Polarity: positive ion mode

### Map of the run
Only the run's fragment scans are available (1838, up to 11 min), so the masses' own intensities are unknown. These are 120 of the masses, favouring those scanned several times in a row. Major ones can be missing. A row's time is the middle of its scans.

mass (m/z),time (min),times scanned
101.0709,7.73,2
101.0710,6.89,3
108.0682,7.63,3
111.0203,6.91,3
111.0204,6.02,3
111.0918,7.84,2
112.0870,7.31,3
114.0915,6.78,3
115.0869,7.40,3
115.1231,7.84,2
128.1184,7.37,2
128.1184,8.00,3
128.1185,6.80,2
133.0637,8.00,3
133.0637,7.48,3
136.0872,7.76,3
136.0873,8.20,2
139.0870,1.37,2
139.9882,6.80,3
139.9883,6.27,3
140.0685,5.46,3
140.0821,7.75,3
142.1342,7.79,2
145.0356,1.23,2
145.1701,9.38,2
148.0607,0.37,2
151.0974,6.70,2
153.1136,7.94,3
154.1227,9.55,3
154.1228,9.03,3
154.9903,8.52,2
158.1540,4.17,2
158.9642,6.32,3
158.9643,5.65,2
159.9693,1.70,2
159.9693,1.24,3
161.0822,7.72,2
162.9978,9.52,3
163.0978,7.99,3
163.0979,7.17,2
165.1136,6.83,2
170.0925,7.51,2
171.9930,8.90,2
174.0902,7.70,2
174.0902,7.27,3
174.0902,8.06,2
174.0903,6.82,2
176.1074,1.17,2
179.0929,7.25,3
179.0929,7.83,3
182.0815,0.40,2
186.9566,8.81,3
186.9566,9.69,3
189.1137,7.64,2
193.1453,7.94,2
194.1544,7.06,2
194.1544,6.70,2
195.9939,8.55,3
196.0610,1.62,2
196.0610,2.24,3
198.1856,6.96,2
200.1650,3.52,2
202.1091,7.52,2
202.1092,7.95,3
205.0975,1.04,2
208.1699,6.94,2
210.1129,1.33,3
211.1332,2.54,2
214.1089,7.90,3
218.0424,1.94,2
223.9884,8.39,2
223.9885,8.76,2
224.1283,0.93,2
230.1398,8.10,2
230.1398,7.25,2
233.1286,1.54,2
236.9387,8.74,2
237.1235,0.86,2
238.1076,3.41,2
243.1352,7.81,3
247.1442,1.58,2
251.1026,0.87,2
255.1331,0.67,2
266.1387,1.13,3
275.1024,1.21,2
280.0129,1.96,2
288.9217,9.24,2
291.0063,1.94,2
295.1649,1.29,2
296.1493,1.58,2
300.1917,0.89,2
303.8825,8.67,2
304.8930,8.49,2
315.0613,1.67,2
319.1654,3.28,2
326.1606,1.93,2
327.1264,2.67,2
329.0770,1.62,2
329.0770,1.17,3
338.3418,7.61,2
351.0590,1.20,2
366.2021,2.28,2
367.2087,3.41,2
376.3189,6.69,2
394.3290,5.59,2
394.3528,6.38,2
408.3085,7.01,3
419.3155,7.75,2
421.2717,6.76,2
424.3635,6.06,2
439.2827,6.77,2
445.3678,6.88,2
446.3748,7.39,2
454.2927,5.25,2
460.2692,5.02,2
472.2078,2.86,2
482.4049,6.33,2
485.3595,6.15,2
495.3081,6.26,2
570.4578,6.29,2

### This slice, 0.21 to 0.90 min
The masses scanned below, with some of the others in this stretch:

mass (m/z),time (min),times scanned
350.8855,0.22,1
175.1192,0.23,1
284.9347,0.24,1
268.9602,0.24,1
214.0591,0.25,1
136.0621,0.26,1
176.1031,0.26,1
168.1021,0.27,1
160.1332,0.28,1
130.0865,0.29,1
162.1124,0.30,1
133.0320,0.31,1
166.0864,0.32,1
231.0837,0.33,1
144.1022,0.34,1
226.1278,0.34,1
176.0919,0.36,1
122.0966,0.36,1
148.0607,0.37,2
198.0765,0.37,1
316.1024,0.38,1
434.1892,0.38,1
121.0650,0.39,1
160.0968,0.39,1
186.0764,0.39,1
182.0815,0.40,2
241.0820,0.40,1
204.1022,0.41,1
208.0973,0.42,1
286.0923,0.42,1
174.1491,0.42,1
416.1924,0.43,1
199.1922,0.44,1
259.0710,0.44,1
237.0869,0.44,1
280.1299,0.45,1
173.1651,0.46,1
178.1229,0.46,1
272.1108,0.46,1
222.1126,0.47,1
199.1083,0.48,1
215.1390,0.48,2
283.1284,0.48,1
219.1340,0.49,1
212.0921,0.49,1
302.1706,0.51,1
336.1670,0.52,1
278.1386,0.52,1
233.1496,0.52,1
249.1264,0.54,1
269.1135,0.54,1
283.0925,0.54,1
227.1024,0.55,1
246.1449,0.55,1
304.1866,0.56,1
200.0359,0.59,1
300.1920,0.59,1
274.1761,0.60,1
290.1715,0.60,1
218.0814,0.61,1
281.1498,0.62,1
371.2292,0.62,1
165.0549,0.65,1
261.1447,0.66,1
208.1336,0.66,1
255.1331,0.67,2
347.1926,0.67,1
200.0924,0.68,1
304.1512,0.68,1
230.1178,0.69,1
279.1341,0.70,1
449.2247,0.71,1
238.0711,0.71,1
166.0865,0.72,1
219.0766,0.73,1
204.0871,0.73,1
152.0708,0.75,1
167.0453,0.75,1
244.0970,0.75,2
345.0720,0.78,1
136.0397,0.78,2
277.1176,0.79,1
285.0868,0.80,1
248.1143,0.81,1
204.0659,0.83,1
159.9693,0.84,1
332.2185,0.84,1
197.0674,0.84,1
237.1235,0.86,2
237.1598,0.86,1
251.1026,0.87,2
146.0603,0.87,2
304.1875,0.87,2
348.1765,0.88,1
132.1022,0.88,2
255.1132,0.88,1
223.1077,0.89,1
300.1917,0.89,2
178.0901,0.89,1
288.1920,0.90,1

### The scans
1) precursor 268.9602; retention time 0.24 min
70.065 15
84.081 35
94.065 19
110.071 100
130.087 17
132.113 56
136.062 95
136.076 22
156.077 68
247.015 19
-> No confident match or formula.

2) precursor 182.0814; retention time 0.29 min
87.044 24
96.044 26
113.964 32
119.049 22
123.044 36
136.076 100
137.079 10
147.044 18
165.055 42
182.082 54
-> Level 3: C9H11NO3 | [M+H]+ | Tyrosine or isomer | c1(CC(N)C(=O)O)ccc(O)cc1.
Assigned peaks:
119.049 C8H7O+
123.044 C7H7O2+
136.076 C8H10NO+
147.044 C9H7O2+
165.055 C9H9O3+
182.082 precursor

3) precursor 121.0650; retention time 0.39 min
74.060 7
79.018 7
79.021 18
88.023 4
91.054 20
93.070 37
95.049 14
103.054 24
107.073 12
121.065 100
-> The ion is C8H9O+. (p = 1.00).
Assigned peaks:
79.018 C5H3O+
91.054 C7H7+
93.070 C7H9+
95.049 C6H7O+
103.054 C8H7+
121.065 precursor

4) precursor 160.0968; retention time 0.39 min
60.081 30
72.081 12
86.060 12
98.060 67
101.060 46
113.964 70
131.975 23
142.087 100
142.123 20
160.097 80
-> C7H14NO3+; most likely C7H13NO3 as [M+H]+. No structure assigned. (p = 0.92).
Ranked candidates for C7H13NO3 [M+H]+:
1-(2,3-dihydroxypropyl)pyrrolidin-2-one, O=C1CCCN1CC(O)CO (in silico) (0.12)
something else (0.88)
Assigned peaks:
60.081 C3H10N+
72.081 C4H10N+
86.060 C4H8NO+
98.060 C5H8NO+
101.060 C5H9O2+
142.087 C7H12NO2+
160.097 precursor

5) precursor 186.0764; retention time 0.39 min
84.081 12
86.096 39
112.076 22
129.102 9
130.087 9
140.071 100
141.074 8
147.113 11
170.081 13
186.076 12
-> The ion is C8H12NO4+. (p = 1.00).
Assigned peaks:
84.081 C5H10N+
86.096 C5H12N+
112.076 C6H10NO+
130.087 C6H12NO2+
140.071 C7H10NO2+
186.076 precursor

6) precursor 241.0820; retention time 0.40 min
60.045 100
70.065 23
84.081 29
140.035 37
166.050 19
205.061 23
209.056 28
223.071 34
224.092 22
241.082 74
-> C10H13N2O5+; most likely C10H12N2O5 as [M+H]+. No structure assigned. (p = 0.82).
Assigned peaks:
60.045 C2H6NO+
70.065 C4H8N+
84.081 C5H10N+
140.035 C6H6NO3+
166.050 C8H8NO3+
205.061 C10H9N2O3+
209.056 C9H9N2O4+
223.071 C10H11N2O4+
241.082 precursor

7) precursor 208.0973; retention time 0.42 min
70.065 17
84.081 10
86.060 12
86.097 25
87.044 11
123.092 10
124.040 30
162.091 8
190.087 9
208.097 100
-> The ion is C11H14NO3+. (p = 0.99).
Ranked candidates for C11H13NO3 [M+H]+:
thurfyl nicotinate, O=C(OCC1CCCO1)c1cccnc1 (0.17)
something else (0.83)
Assigned peaks:
70.065 C4H8N+
84.081 C5H10N+
86.060 C4H8NO+
87.044 C4H7O2+
124.040 C6H6NO2+
162.091 C10H12NO+
190.087 C11H12NO2+
208.097 precursor

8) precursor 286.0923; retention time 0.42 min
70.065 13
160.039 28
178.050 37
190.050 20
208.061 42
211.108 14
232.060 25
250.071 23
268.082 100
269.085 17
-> C12H16NO7+; most likely C12H15NO7 as [M+H]+. No structure assigned. (p = 0.98).
Assigned peaks:
70.065 C4H8N+
160.039 C9H6NO2+
178.050 C9H8NO3+
190.050 C10H8NO3+
208.061 C10H10NO4+
232.060 C12H10NO4+
250.071 C12H12NO5+
268.082 C12H14NO6+

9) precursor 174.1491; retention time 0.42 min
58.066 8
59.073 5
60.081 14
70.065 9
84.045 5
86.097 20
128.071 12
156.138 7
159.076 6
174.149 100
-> The ion is C9H20NO2+. (p = 0.99).
Assigned peaks:
58.066 C3H8N+
60.081 C3H10N+
70.065 C4H8N+
84.045 C4H6NO+
86.097 C5H12N+
156.138 C9H18NO+
174.149 precursor

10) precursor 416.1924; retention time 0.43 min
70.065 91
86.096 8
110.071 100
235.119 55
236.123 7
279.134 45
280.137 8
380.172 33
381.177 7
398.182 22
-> [M+H]+ of C20H25N5O5; probably NC(Cc1cnc[nH]1)C(=O)N1CCCC1C(=O)NC(Cc1ccc(O)cc1)C(=O)O or a near isomer. (p = 0.74).
Assigned peaks:
70.065 C4H8N+
86.096 C5H12N+
110.071 C5H8N3+
235.119 C11H15N4O2+
279.134 C14H19N2O4+
380.172 C20H22N5O3+
398.182 C20H24N5O4+

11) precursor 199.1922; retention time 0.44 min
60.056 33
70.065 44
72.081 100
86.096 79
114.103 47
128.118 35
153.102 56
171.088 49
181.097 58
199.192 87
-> C10H23N4+; most likely C10H22N4 as [M+H]+. No structure assigned. (p = 0.94). Class: Organonitrogen compounds.
Ranked candidates for C10H22N4 [M+H]+:
1-(4-aminobutyl)-2-(3-methylbut-2-enyl)guanidine, CC(C)=CCNC(=N)NCCCCN (0.48)
something else (0.52)
Assigned peaks:
70.065 C4H8N+
72.081 C4H10N+
86.096 C5H12N+
114.103 C5H12N3+
128.118 C6H14N3+
199.192 precursor

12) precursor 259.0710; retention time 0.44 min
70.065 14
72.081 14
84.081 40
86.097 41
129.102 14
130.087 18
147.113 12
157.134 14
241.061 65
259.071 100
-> C13H11N2O4+; most likely C13H10N2O4 as [M+H]+. No structure assigned.

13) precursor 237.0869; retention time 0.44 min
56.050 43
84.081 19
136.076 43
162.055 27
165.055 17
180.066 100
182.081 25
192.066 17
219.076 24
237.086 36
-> C11H13N2O4+; most likely C11H12N2O4 as [M+H]+. No structure assigned. (p = 0.82).
Ranked candidates for C11H12N2O4 [M+H]+:
N=CC(=O)NC(Cc1ccc(O)cc1)C(=O)O (in silico) (0.16)
something else (0.84)
Assigned peaks:
56.050 C3H6N+
84.081 C5H10N+
136.076 C8H10NO+
162.055 C9H8NO2+
165.055 C9H9O3+
180.066 C9H10NO3+
182.081 C9H12NO3+
192.066 C10H10NO3+
219.076 C11H11N2O3+
237.086 precursor

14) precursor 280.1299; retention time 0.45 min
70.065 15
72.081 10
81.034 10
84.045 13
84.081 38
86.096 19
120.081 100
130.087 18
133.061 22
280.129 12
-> [M+H]+ of C13H17N3O4; a weak lead is Phe-Asn, NC(=O)CC(NC(=O)C(N)Cc1ccccc1)C(=O)O or something close to it. (p = 0.56). Class: Carboxylic acids and derivatives.
Assigned peaks:
70.065 C4H8N+
72.081 C4H10N+
81.034 C5H5O+
84.045 C4H6NO+
84.081 C5H10N+
86.096 C5H12N+
120.081 C8H10N+
130.087 C6H12NO2+
133.061 C4H9N2O3+
280.129 precursor

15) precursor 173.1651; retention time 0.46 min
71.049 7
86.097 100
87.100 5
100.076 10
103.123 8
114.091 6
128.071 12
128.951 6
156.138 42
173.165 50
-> C9H21N2O+; most likely C9H20N2O as [M+H]+. No structure assigned. (p = 0.98).
Assigned peaks:
71.049 C4H7O+
86.097 C5H12N+
100.076 C5H10NO+
103.123 C5H15N2+
114.091 C6H12NO+
156.138 C9H18NO+
173.165 precursor

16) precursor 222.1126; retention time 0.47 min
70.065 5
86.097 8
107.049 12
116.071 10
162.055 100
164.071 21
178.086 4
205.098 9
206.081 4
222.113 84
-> C12H16NO3+; most likely C12H15NO3 as [M+H]+. No structure assigned. (p = 0.76).
Assigned peaks:
70.065 C4H8N+
86.097 C5H12N+
107.049 C7H7O+
116.071 C5H10NO2+
162.055 C9H8NO2+
164.071 C9H10NO2+
178.086 C10H12NO2+
206.081 C11H12NO3+
222.113 precursor

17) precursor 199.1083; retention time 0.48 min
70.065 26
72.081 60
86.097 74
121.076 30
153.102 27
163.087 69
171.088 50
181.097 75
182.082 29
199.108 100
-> Comes out with scan 2, and together they fit one molecule, C9H11NO3, as [M+H]+ there and [M+NH4]+ here. The ion is then C9H15N2O3+.
Ranked candidates for C9H14N2O3 [M+H]+:
2-Methyl-3-(2',3',4'-trihydroxybutyl)pyrazine, Cc1nccnc1CC(O)C(O)CO (0.08)
4-(6-methylpyrazin-2-yl)butane-1,2,3-triol, Cc1cncc(CC(O)C(O)CO)n1 (0.04)
something else (0.88)
Assigned peaks:
70.065 C4H8N+
72.081 C4H10N+
86.097 C5H12N+
121.076 C7H9N2+
153.102 C8H13N2O+
163.087 C9H11N2O+
181.097 C9H13N2O2+
182.082 C9H12NO3+
199.108 precursor

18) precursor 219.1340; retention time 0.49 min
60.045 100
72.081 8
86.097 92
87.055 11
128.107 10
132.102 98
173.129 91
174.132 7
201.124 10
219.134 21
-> Neutral formula C9H18N2O4 ([M+H]+); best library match Serylleucine, SMILES CC(C)CC(NC(=O)C(N)CO)C(=O)O. Alternative with the same formula: Ser-Ile (CCC(C)C(NC(=O)C(N)CO)C(=O)O).
Assigned peaks:
60.045 C2H6NO+
72.081 C4H10N+
86.097 C5H12N+
87.055 C3H7N2O+
128.107 C7H14NO+
132.102 C6H14NO2+
173.129 C8H17N2O2+
201.124 C9H17N2O3+
219.134 precursor

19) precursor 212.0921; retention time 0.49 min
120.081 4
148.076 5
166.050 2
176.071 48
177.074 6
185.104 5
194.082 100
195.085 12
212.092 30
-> The ion is C10H14NO4+. (p = 1.00).
Assigned peaks:
120.081 C8H10N+
148.076 C9H10NO+
176.071 C10H10NO2+
194.082 C10H12NO3+
212.092 precursor

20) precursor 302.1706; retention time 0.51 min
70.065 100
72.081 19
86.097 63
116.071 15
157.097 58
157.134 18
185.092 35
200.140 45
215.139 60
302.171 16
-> C13H24N3O5+; most likely C13H23N3O5 as [M+H]+. No structure assigned. (p = 0.96).
Ranked candidates for C13H23N3O5 [M+H]+:
Ser-Pro-Val, CC(C)C(NC(=O)C1CCCN1C(=O)C(N)CO)C(=O)O (0.09)
Pro-Ser-Val, CC(C)C(NC(=O)C(CO)NC(=O)C1CCCN1)C(=O)O (0.05)
something else (0.86)
Assigned peaks:
70.065 C4H8N+
72.081 C4H10N+
86.097 C5H12N+
116.071 C5H10NO2+
157.097 C7H13N2O2+
157.134 C8H17N2O+
185.092 C8H13N2O3+
200.140 C9H18N3O2+
215.139 C10H19N2O3+
302.171 precursor

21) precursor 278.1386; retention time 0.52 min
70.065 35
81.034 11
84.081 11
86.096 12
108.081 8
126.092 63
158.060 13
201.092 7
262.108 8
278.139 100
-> The ion is C15H20NO4+. (p = 0.96).
Assigned peaks:
70.065 C4H8N+
81.034 C5H5O+
84.081 C5H10N+
86.096 C5H12N+
108.081 C7H10N+
126.092 C7H12NO+
158.060 C10H8NO+
201.092 C13H13O2+
262.108 C14H16NO4+
278.139 precursor

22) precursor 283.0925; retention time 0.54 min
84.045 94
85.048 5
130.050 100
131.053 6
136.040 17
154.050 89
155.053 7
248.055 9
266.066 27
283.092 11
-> C12H15N2O6+; most likely C12H14N2O6 as [M+H]+. No structure assigned. (p = 1.00). Class: Carboxylic acids and derivatives.
Ranked candidates for C12H14N2O6 [M+H]+:
NC(CCC(=O)Nc1ccc(O)c(C(=O)O)c1)C(=O)O (0.06)
NC(CCC(=O)Nc1cc(C(=O)O)ccc1O)C(=O)O (in silico) (0.04)
something else (0.90)
Assigned peaks:
84.045 C4H6NO+
130.050 C5H8NO3+
136.040 C7H6NO2+
154.050 C7H8NO3+
248.055 C12H10NO5+
266.066 C12H12NO6+
283.092 precursor

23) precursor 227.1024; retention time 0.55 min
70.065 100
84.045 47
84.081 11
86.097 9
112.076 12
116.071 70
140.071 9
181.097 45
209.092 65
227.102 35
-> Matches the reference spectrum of PyroGlu-Pro. Formula C10H14N2O4, ion [M+H]+, structure O=C1CCC(C(=O)N2CCCC2C(=O)O)N1.
Assigned peaks:
70.065 C4H8N+ pyrrolinium (proline/pyrrolidine immonium)
84.045 C4H6NO+ (*C1CCC(=O)N1)
84.081 C5H10N+
86.097 C5H12N+
116.071 C5H10NO2+
181.097 C9H13N2O2+
209.092 C10H13N2O3+
227.102 precursor

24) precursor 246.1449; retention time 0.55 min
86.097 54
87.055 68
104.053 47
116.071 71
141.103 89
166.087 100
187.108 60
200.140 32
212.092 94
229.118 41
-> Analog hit: aspartylleucine | CC(C)CC(NC(=O)C(N)CC(=O)O)C(=O)O | [M+H]+ | delta -0.9840 | +HN -O. (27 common, 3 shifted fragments) That gives C10H19N3O4 ([M+H]+). The link is tentative.
Assigned peaks:
86.097 C5H12N+
87.055 C3H7N2O+
116.071 C5H10NO2+
141.103 C7H13N2O+
166.087 C9H12NO2+
187.108 C8H15N2O3+
200.140 C9H18N3O2+
229.118 C10H17N2O4+

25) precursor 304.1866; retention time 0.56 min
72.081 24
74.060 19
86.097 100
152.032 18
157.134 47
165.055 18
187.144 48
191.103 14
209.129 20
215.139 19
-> C13H26N3O5+; most likely C13H25N3O5 as [M+H]+. No structure assigned. (p = 0.96).
Ranked candidates for C13H25N3O5 [M+H]+:
Ile-Ala-Thr, CCC(C)C(N)C(=O)NC(C)C(=O)NC(C(=O)O)C(C)O (0.23)
Leu-Ala-Thr, CC(C)CC(N)C(=O)NC(C)C(=O)NC(C(=O)O)C(C)O (0.06)
something else (0.71)
Assigned peaks:
72.081 C4H10N+
74.060 C3H8NO+
86.097 C5H12N+
157.134 C8H17N2O+
165.055 C9H9O3+
187.144 C9H19N2O2+
191.103 C7H15N2O4+
209.129 C11H17N2O2+
215.139 C10H19N2O3+

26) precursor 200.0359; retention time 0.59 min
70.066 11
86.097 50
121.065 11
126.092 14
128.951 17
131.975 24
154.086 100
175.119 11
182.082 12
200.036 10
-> Probably not a sample metabolite as such: iron adduct ion, FeC5H12N4O+. (p = 0.96)

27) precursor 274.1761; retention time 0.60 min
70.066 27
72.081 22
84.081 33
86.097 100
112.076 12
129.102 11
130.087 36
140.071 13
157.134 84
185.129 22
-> C12H24N3O4+; most likely C12H23N3O4 as [M+H]+. No structure assigned. (p = 0.95).
Assigned peaks:
70.066 C4H8N+
72.081 C4H10N+
84.081 C5H10N+
86.097 C5H12N+
112.076 C6H10NO+
129.102 C6H13N2O+
130.087 C6H12NO2+
140.071 C7H10NO2+
157.134 C8H17N2O+
185.129 C9H17N2O2+

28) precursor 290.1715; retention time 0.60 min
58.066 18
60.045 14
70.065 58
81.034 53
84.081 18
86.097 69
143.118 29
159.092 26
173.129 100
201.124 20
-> C12H24N3O5+; most likely C12H23N3O5 as [M+H]+. No structure assigned. (p = 0.99).
Ranked candidates for C12H23N3O5 [M+H]+:
Ser-Ala-Ile, CCC(C)C(NC(=O)C(C)NC(=O)C(N)CO)C(=O)O (0.18)
Ser-Ala-Leu, CC(C)CC(NC(=O)C(C)NC(=O)C(N)CO)C(=O)O (0.05)
Ala-Ser-Ile, CCC(C)C(NC(=O)C(CO)NC(=O)C(C)N)C(=O)O (0.04)
something else (0.73)
Assigned peaks:
58.066 C3H8N+
60.045 C2H6NO+
70.065 C4H8N+
81.034 C5H5O+
84.081 C5H10N+
86.097 C5H12N+
143.118 C7H15N2O+
159.092 C10H11N2+
173.129 C8H17N2O2+
201.124 C9H17N2O3+

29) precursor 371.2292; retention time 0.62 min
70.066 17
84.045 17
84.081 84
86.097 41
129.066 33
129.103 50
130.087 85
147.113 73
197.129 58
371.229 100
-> The ion is C17H31N4O5+. (p = 1.00).
Ranked candidates:
Pyroglutamylisoleucyllysine, CCC(C)C(NC(=O)C1CCC(=O)N1)C(=O)NC(CCCCN)C(=O)O as [M+H]+ (0.22)
PyroGlu-Leu-Lys, CC(C)CC(NC(=O)C1CCC(=O)N1)C(=O)NC(CCCCN)C(=O)O as [M+H]+ (0.07)
glutamylisoleucyllysine, CCC(C)C(NC(=O)C(N)CCC(=O)O)C(=O)NC(CCCCN)C(=O)O as [M+H-H2O]+ (0.04)
glutamylleucyllysine, CC(C)CC(NC(=O)C(N)CCC(=O)O)C(=O)NC(CCCCN)C(=O)O as [M+H-H2O]+ (0.04)
something else (0.63)
Assigned peaks:
70.066 C4H8N+
84.045 C4H6NO+
84.081 C5H10N+
86.097 C5H12N+
129.066 C5H9N2O2+
129.103 C6H13N2O+
130.087 C6H12NO2+
147.113 C6H15N2O2+
197.129 C10H17N2O2+
371.229 precursor

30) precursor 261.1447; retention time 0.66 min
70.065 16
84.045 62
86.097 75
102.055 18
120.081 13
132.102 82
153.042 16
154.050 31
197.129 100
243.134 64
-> C11H21N2O5+; most likely C11H20N2O5 as [M+H]+. No structure assigned. (p = 0.98). Class: Carboxylic acids and derivatives.
Ranked candidates for C11H20N2O5 [M+H]+:
Glu-Leu, CC(C)CC(NC(=O)C(N)CCC(=O)O)C(=O)O (0.19)
glutamylisoleucine, CCC(C)C(NC(=O)C(N)CCC(=O)O)C(=O)O (0.10)
something else (0.71)
Assigned peaks:
70.065 C4H8N+
84.045 C4H6NO+
86.097 C5H12N+
102.055 C4H8NO2+
120.081 C8H10N+
132.102 C6H14NO2+
197.129 C10H17N2O2+
243.134 C11H19N2O4+

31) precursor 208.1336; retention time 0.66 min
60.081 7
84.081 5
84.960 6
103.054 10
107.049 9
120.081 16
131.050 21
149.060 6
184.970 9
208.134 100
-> The ion is C12H18NO2+. (p = 0.96).
Assigned peaks:
60.081 C3H10N+
84.081 C5H10N+
103.054 C8H7+
107.049 C7H7O+
120.081 C8H10N+
131.050 C9H7O+
149.060 C9H9O2+
208.134 precursor

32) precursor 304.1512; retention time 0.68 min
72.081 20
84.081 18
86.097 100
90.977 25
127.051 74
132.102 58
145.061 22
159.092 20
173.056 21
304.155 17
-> C12H22N3O6+; most likely C12H21N3O6 as [M+H]+. No structure assigned. (p = 0.95).
Ranked candidates for C12H21N3O6 [M+H]+:
Gly-Asp-Ile, CCC(C)C(NC(=O)C(CC(=O)O)NC(=O)CN)C(=O)O (0.14)
Gly-Asp-Leu, CC(C)CC(NC(=O)C(CC(=O)O)NC(=O)CN)C(=O)O (0.07)
Asp-Gly-Leu, CC(C)CC(NC(=O)CNC(=O)C(N)CC(=O)O)C(=O)O (0.04)
something else (0.75)
Assigned peaks:
72.081 C4H10N+
84.081 C5H10N+
86.097 C5H12N+
127.051 C5H7N2O2+
132.102 C6H14NO2+
145.061 C5H9N2O3+
159.092 C10H11N2+
173.056 C6H9N2O4+

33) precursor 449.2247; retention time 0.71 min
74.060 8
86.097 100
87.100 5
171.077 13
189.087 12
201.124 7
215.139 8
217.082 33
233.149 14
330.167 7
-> C18H33N4O9+; most likely C18H32N4O9 as [M+H]+. No structure assigned. (p = 0.99). Class: Polypeptides.
Assigned peaks:
74.060 C3H8NO+
86.097 C5H12N+
171.077 C7H11N2O3+
189.087 C7H13N2O4+
201.124 C9H17N2O3+
215.139 C10H19N2O3+
217.082 C8H13N2O5+
233.149 C10H21N2O4+
330.167 C14H24N3O6+

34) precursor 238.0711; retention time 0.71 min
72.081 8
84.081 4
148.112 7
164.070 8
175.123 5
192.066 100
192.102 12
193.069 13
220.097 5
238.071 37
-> C11H12NO5+; most likely C11H11NO5 as [M+H]+. No structure assigned. (p = 0.90).
Assigned peaks:
164.070 C9H10NO2+
192.066 C10H10NO3+
238.071 precursor

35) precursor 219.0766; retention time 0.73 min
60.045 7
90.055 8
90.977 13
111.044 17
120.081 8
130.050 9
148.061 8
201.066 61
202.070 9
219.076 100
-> Ion formula probably C11H11N2O3+. (p = 0.65).
Assigned peaks:
60.045 C2H6NO+
111.044 C6H7O2+
120.081 C8H10N+
130.050 C5H8NO3+
201.066 C11H9N2O2+
219.076 precursor

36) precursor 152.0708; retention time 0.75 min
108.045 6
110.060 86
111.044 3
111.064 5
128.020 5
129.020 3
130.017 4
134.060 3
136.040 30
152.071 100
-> C8H10NO2+; most likely C8H9NO2 as [M+H]+. No structure assigned. (p = 0.83).
Ranked candidates for C8H9NO2 [M+H]+:
Acetaminophen, CC(=O)Nc1ccc(O)cc1 (0.23)
1-(5-amino-2-hydroxyphenyl)ethanone, CC(=O)c1cc(N)ccc1O (0.04)
something else (0.73)
Assigned peaks:
108.045 C6H6NO+
110.060 C6H8NO+
136.040 C7H6NO2+
152.071 precursor

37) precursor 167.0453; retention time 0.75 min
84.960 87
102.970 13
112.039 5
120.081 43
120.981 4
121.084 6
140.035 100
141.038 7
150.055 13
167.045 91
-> C7H7N2O3+; most likely C7H6N2O3 as [M+H]+. No structure assigned.

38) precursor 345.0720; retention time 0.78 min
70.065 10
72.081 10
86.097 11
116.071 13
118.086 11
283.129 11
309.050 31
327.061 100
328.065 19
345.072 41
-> Candidate ion formulas, none certain: C16H13N2O7+, score 0.87. If right, neutral C16H12N2O7, [M+H]+. If C16H13N2O7+: peaks explained: 327.061 C16H11N2O6+, 309.050 C16H9N2O5+. Losses from the precursor: H2O to 327.061, 2 H2O to 309.050.

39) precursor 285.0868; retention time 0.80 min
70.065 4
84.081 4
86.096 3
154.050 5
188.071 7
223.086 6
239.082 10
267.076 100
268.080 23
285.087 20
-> C15H13N2O4+; most likely C15H12N2O4 as [M+H]+. No structure assigned. (p = 0.81).
Ranked candidates for C15H12N2O4 [M+H]+:
Griseoluteic acid, COc1ccc(CO)c2nc3cccc(C(=O)O)c3nc12 (0.14)
5-(2-hydroxyacetyl)-5,10-dihydrophenazine-1-carboxylic acid, O=C(O)c1cccc2c1Nc1ccccc1N2C(=O)CO (0.04)
something else (0.82)
Assigned peaks:
154.050 C7H8NO3+
188.071 C11H10NO2+
223.086 C14H11N2O+
239.082 C14H11N2O2+
267.076 C15H11N2O3+
285.087 precursor

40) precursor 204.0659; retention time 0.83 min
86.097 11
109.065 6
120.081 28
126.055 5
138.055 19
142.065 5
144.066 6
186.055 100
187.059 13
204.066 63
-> C11H10NO3+; most likely C11H9NO3 as [M+H]+. No structure assigned. (p = 0.79).
Assigned peaks:
120.081 C8H10N+
138.055 C7H8NO2+
142.065 C10H8N+
186.055 C11H8NO2+
204.066 precursor

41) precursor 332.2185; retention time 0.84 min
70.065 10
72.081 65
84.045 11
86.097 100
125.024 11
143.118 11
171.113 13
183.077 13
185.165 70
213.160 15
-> C15H30N3O5+; most likely C15H29N3O5 as [M+H]+. No structure assigned. (p = 0.94).
Assigned peaks:
70.065 C4H8N+
72.081 C4H10N+
84.045 C4H6NO+
86.097 C5H12N+
125.024 C6H5O3+
143.118 C7H15N2O+
171.113 C8H15N2O2+
185.165 C10H21N2O+
213.160 C11H21N2O2+

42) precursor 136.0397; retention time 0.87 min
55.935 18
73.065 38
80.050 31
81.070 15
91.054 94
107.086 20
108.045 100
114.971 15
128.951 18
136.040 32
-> The ion is C7H6NO2+.

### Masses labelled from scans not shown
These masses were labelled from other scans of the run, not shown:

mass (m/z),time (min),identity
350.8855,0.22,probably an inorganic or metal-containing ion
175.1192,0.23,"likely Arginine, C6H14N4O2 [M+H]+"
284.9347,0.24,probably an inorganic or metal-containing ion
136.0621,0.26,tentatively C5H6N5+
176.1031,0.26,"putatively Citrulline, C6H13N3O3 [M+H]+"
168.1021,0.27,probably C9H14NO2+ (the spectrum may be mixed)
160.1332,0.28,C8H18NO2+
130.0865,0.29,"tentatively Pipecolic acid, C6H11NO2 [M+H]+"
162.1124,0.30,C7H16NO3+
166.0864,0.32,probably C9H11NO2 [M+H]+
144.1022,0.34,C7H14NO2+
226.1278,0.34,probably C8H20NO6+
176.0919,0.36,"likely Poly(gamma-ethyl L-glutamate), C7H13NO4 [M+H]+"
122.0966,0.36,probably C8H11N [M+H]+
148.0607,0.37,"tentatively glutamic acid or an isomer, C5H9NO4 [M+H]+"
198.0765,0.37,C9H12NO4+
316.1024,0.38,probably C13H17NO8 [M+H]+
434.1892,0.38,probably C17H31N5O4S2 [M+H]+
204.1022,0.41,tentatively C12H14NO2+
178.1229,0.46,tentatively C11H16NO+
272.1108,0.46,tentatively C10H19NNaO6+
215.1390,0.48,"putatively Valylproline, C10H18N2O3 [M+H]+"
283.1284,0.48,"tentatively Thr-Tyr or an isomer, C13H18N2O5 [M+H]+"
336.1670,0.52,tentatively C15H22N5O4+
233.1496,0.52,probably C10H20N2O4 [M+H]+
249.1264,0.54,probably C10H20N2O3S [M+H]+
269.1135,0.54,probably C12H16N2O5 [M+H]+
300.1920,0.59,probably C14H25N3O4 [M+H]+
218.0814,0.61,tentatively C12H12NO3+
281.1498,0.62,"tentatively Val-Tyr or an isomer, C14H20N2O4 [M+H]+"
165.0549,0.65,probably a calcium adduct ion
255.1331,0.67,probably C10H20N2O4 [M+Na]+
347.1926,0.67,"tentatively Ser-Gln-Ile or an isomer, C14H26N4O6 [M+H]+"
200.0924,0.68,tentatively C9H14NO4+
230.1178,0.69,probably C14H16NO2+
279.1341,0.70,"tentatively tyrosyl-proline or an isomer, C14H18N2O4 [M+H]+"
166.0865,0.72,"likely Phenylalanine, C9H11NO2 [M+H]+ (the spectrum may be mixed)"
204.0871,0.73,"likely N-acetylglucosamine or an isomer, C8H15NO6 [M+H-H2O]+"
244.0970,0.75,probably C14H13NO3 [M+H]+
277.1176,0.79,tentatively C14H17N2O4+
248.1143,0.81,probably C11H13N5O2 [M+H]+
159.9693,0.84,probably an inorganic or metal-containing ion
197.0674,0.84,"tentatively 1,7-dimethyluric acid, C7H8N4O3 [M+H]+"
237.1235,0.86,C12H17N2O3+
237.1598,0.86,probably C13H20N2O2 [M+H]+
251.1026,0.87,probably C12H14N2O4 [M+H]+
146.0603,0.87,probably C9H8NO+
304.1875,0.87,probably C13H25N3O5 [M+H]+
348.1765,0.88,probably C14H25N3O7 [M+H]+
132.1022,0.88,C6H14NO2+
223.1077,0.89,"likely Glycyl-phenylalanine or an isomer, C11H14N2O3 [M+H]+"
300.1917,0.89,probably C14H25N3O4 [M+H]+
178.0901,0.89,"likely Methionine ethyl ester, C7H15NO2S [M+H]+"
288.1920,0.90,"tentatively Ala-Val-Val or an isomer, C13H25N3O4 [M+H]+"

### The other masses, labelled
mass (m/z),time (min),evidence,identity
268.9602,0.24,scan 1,unknown
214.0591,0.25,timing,probably [M+K]+ of the molecule that gives 176.1031 (putatively Citrulline)
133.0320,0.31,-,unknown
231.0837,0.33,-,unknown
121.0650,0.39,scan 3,C8H9O+
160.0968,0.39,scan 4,probably C7H13NO3 [M+H]+
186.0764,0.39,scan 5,C8H12NO4+
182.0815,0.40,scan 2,"tentatively Tyrosine or an isomer, C9H11NO3 [M+H]+"
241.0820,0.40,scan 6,probably C10H12N2O5 [M+H]+
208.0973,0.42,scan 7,C11H14NO3+
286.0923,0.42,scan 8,probably C12H15NO7 [M+H]+
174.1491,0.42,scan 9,C9H20NO2+
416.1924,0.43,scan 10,"likely NC(Cc1cnc[nH]1)C(=O)N1CCCC1C(=O)NC(Cc1ccc(O)cc1)C(=O)O or an isomer, C20H25N5O5 [M+H]+"
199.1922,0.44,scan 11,probably C10H22N4 [M+H]+
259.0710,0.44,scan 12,probably C13H10N2O4 [M+H]+
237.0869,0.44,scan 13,probably C11H12N2O4 [M+H]+
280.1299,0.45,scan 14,"tentatively Phe-Asn or an isomer, C13H17N3O4 [M+H]+"
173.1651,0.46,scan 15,probably C9H20N2O [M+H]+
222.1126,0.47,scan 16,probably C12H15NO3 [M+H]+
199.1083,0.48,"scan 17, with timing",probably [M+NH4]+ of the molecule that gives 182.0815 (tentatively Tyrosine or an isomer)
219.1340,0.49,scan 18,"putatively Serylleucine or an isomer, C9H18N2O4 [M+H]+"
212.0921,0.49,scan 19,C10H14NO4+
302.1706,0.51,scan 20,probably C13H23N3O5 [M+H]+
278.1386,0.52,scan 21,C15H20NO4+
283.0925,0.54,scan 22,probably C12H14N2O6 [M+H]+
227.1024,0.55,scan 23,"putatively PyroGlu-Pro, C10H14N2O4 [M+H]+"
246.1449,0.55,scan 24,probably C10H19N3O4 [M+H]+
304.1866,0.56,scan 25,probably C13H25N3O5 [M+H]+
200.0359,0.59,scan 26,probably an iron adduct ion
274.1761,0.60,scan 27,probably C12H23N3O4 [M+H]+
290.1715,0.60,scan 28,probably C12H23N3O5 [M+H]+
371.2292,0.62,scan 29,C17H31N4O5+
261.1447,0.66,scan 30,probably C11H20N2O5 [M+H]+
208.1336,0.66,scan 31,C12H18NO2+
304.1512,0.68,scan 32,probably C12H21N3O6 [M+H]+
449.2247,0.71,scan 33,probably C18H32N4O9 [M+H]+
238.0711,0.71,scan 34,probably C11H11NO5 [M+H]+
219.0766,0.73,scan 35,tentatively C11H11N2O3+
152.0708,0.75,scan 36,probably C8H9NO2 [M+H]+
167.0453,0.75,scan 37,probably C7H6N2O3 [M+H]+
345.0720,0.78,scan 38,unknown
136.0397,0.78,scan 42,probably C7H6NO2+
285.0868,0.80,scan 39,probably C15H12N2O4 [M+H]+
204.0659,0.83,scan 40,probably C11H9NO3 [M+H]+
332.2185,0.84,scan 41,probably C15H29N3O5 [M+H]+
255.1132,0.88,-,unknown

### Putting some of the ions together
- At 0.26 min, 2 masses probably come from one molecule, putatively Citrulline (C6H13N3O3): 176.1031 [M+H]+ and 214.0591 [M+K]+.
- At 0.40 min, 2 masses probably come from one molecule, tentatively Tyrosine or an isomer (C9H11NO3): 182.0815 [M+H]+ and 199.1083 [M+NH4]+.